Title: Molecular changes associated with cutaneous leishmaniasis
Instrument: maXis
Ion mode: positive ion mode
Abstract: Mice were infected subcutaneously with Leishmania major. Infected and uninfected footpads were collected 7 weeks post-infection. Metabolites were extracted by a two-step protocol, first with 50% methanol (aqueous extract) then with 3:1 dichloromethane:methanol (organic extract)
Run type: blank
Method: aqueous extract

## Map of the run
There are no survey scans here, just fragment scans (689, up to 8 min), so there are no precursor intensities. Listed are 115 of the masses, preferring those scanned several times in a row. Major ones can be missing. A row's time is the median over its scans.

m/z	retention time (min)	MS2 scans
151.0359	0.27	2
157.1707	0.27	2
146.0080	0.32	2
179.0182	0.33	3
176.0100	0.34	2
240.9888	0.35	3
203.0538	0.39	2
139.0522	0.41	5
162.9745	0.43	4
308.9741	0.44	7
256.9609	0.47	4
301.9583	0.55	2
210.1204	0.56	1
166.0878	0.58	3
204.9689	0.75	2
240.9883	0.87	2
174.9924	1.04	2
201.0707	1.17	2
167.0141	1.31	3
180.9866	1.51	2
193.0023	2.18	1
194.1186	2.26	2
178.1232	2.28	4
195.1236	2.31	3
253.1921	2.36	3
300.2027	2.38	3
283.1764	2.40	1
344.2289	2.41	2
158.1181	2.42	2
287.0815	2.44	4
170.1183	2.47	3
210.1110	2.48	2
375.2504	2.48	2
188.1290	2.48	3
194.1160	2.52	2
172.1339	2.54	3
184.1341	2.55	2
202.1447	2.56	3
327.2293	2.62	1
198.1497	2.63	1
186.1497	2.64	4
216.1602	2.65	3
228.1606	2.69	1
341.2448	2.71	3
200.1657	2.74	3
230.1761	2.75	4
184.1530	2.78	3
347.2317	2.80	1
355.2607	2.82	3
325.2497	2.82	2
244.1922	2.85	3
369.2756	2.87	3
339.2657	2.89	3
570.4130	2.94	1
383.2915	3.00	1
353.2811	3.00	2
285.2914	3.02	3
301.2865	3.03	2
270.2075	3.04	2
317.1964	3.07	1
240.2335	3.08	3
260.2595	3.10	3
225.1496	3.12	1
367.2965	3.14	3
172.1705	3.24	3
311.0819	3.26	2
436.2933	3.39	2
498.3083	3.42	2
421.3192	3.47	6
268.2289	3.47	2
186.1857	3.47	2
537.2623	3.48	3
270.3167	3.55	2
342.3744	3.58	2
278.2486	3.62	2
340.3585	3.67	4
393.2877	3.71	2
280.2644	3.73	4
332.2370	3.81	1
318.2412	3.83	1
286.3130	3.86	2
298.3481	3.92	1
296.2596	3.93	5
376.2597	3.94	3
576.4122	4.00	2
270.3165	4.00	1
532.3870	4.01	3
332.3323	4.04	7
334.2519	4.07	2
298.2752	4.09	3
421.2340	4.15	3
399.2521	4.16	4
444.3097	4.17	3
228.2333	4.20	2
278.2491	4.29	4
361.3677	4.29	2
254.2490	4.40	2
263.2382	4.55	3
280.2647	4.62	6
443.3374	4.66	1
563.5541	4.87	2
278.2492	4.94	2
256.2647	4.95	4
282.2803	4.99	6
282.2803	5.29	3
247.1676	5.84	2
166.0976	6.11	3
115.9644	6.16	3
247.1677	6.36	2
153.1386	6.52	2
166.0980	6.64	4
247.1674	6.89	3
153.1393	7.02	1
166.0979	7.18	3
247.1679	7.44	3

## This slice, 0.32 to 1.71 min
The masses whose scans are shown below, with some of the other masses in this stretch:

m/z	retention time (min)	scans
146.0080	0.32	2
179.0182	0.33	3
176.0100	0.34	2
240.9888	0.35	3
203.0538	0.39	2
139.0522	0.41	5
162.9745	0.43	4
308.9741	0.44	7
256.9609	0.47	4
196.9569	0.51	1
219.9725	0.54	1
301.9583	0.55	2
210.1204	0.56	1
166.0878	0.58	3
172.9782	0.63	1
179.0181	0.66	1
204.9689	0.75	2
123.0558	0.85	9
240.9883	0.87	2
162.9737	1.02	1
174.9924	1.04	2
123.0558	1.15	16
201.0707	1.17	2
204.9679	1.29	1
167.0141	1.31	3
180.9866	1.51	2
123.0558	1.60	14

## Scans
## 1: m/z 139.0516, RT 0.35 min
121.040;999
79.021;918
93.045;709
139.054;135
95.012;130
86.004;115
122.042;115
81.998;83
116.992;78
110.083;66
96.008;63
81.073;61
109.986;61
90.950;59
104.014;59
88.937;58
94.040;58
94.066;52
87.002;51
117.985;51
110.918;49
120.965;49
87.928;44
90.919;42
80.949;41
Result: [M+H]+ of C6H6N2O2, probably Urocanic acid, O=C(O)C=Cc1cnc[nH]1. Likely class: Azoles. A better scan would help confirm this.
Structure candidates for C6H6N2O2 [M+H]+, most likely first:
Urocanic acid, O=C(O)C=Cc1cnc[nH]1, p=0.73
other, p=0.27
Assigned peaks:
m/z 93.045 C5H5N2+ loss of CH2O2
m/z 95.012 C5H3O2+ loss of CH4N2
m/z 96.008 C4H2NO2+ loss of C2H5N
m/z 121.040 C6H5N2O+ loss of H2O

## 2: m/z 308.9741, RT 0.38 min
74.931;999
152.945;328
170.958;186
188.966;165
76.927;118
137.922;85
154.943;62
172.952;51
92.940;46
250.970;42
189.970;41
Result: Reads as inorganic or metal-containing ion.

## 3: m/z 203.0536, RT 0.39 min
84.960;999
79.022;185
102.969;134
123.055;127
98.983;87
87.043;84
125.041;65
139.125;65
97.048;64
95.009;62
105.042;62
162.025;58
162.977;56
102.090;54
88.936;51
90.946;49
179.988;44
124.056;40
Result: Small ions: 87.043 C4H7O2+. No formula scored well. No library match.

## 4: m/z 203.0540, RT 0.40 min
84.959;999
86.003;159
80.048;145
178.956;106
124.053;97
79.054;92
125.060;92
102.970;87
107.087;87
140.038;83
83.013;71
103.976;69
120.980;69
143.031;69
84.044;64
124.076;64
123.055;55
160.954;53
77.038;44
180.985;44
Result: Small ions: 83.013 C4H3O2+. No formula scored well. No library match.

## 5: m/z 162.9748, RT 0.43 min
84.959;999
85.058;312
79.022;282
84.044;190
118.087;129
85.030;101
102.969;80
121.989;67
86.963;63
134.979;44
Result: No formula scored well. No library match.

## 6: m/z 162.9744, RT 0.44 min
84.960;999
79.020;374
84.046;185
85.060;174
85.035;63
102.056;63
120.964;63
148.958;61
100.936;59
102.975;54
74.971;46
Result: No formula scored well. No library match.

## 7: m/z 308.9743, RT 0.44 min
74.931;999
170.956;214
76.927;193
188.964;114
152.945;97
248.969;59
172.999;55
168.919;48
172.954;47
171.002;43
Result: Reads as inorganic or metal-containing ion. A better scan would help confirm this.

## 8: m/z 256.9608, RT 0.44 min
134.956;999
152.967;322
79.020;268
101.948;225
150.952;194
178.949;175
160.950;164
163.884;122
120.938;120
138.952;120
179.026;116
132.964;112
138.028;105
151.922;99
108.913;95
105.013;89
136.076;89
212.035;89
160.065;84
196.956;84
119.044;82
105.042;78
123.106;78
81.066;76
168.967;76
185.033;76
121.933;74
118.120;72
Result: Reads as inorganic or metal-containing ion. A better scan would help confirm this.

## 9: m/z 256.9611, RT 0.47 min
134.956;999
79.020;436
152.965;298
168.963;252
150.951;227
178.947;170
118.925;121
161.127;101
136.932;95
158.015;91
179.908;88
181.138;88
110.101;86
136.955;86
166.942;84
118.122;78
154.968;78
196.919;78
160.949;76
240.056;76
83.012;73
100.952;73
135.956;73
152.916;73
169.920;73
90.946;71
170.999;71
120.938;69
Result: Reads as inorganic or metal-containing ion. A better scan would help confirm this.

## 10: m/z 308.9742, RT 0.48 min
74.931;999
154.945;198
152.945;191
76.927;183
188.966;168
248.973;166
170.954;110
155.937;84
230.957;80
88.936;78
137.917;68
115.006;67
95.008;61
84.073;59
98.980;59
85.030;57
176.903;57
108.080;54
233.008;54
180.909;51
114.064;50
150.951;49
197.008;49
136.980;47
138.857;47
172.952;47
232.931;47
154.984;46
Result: Reads as inorganic or metal-containing ion. A better scan would help confirm this.

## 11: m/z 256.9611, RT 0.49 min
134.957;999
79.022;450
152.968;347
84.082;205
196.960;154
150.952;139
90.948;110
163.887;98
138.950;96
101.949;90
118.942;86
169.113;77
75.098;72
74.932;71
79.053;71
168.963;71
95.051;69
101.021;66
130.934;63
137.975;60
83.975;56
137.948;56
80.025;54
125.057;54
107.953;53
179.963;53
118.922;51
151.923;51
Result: Reads as inorganic or metal-containing ion. A better scan would help confirm this.

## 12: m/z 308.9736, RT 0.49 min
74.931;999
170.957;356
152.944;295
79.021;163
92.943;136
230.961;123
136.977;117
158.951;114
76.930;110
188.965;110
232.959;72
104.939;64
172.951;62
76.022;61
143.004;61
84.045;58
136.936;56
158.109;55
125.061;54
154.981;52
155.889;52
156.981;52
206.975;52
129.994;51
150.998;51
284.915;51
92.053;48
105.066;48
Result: Reads as inorganic or metal-containing ion. A better scan would help confirm this.

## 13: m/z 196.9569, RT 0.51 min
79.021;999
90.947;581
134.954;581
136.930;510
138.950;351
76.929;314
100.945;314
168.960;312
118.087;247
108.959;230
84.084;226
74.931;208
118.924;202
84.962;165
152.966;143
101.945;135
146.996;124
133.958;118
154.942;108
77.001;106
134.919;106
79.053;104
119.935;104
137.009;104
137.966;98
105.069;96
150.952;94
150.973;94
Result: Mass differences fit CO2 to 152.966. No formula scored well. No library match.

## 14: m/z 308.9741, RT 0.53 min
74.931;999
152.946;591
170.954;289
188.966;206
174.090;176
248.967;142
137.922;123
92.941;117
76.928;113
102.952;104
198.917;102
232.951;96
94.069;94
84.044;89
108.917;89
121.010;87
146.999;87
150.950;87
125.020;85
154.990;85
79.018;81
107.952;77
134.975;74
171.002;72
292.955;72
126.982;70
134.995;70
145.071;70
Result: Reads as inorganic or metal-containing ion. A better scan would help confirm this.

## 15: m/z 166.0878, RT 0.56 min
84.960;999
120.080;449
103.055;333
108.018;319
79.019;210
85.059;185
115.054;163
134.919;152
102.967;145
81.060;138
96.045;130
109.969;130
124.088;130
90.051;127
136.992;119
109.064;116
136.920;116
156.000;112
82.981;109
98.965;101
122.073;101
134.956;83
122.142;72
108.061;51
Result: The ion is C9H12NO2+. A better scan would help confirm this. Some main peaks are unassigned, so the spectrum may be mixed.

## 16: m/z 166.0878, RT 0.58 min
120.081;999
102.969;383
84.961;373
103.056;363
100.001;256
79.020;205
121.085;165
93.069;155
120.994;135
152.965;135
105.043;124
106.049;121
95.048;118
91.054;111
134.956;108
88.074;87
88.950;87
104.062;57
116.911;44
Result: Ion C9H12NO2+, likely [M+H]+ of C9H11NO2; structure open. Some main peaks are unassigned, so the spectrum may be mixed.

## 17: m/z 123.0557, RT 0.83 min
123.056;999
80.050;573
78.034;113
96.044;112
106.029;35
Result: [M+H]+ of C6H6N2O, probably Nicotinamide, NC(=O)c1cccnc1. Likely class: Pyridines and derivatives.
Structure candidates for C6H6N2O [M+H]+, most likely first:
Nicotinamide, NC(=O)c1cccnc1, p=0.90
other, p=0.10
Assigned peaks:
m/z 78.034 C5H4N+ loss of CH3NO
m/z 80.050 C5H6N+ loss of HNCO
m/z 96.044 C5H6NO+ loss of HCN
m/z 106.029 C6H4NO+ loss of NH3
m/z 123.056 precursor

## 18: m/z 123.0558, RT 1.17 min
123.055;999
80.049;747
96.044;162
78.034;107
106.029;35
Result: [M+H]+ of C6H6N2O, probably Nicotinamide, NC(=O)c1cccnc1. Likely class: Pyridines and derivatives.
Structure candidates for C6H6N2O [M+H]+, most likely first:
Nicotinamide, NC(=O)c1cccnc1, p=0.90
other, p=0.10
Assigned peaks:
m/z 78.034 C5H4N+ loss of CH3NO
m/z 80.049 C5H6N+ loss of HNCO
m/z 96.044 C5H6NO+ loss of HCN
m/z 106.029 C6H4NO+ loss of NH3
m/z 123.055 precursor

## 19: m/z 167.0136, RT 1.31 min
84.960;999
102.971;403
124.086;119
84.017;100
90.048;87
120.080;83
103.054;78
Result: Reads as inorganic or metal-containing ion.

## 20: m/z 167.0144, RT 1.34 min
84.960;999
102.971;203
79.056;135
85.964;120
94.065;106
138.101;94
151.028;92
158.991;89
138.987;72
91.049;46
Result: Reads as inorganic or metal-containing ion. A better scan would help confirm this.

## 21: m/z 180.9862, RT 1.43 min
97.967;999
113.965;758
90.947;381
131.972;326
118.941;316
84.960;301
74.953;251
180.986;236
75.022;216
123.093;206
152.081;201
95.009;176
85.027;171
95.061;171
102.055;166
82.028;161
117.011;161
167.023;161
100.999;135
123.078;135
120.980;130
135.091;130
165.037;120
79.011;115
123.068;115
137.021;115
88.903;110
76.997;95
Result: No formula scored well. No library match.

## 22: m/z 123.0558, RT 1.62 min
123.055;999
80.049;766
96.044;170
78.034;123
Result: [M+H]+ of C6H6N2O, probably Nicotinamide, NC(=O)c1cccnc1. Likely class: Pyridines and derivatives.
Structure candidates for C6H6N2O [M+H]+, most likely first:
Nicotinamide, NC(=O)c1cccnc1, p=0.89
other, p=0.11
Assigned peaks:
m/z 78.034 C5H4N+ loss of CH3NO
m/z 80.049 C5H6N+ loss of HNCO
m/z 96.044 C5H6NO+ loss of HCN
m/z 123.055 precursor

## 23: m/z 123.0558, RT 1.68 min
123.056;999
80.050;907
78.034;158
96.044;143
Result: [M+H]+ of C6H6N2O, probably Nicotinamide, NC(=O)c1cccnc1. Likely class: Pyridines and derivatives.
Structure candidates for C6H6N2O [M+H]+, most likely first:
Nicotinamide, NC(=O)c1cccnc1, p=0.90
other, p=0.10
Assigned peaks:
m/z 78.034 C5H4N+ loss of CH3NO
m/z 80.050 C5H6N+ loss of HNCO
m/z 96.044 C5H6NO+ loss of HCN
m/z 123.056 precursor

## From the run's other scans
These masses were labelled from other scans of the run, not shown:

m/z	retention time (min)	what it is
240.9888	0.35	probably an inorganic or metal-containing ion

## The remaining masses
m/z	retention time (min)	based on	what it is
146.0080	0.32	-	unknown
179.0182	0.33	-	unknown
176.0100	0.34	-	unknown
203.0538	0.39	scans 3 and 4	unknown
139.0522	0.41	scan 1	likely Urocanic acid, C6H6N2O2 [M+H]+
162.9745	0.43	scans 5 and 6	unknown
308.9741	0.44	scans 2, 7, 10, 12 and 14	probably an inorganic or metal-containing ion
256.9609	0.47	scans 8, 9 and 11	probably an inorganic or metal-containing ion
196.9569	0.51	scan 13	unknown
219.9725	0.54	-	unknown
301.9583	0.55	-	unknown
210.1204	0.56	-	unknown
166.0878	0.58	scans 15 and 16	probably C9H11NO2 [M+H]+ (the spectrum may be mixed)
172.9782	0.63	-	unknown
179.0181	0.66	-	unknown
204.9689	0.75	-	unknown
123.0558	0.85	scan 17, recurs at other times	likely Nicotinamide, C6H6N2O [M+H]+ (perhaps background, or a peak's tail)
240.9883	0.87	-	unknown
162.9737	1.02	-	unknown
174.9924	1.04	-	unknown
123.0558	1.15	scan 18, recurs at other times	likely Nicotinamide, C6H6N2O [M+H]+ (perhaps background, or a peak's tail)
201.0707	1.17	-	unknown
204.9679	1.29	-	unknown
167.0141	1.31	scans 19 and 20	probably an inorganic or metal-containing ion
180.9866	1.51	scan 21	unknown
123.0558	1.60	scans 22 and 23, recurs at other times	likely Nicotinamide, C6H6N2O [M+H]+ (perhaps background, or a peak's tail)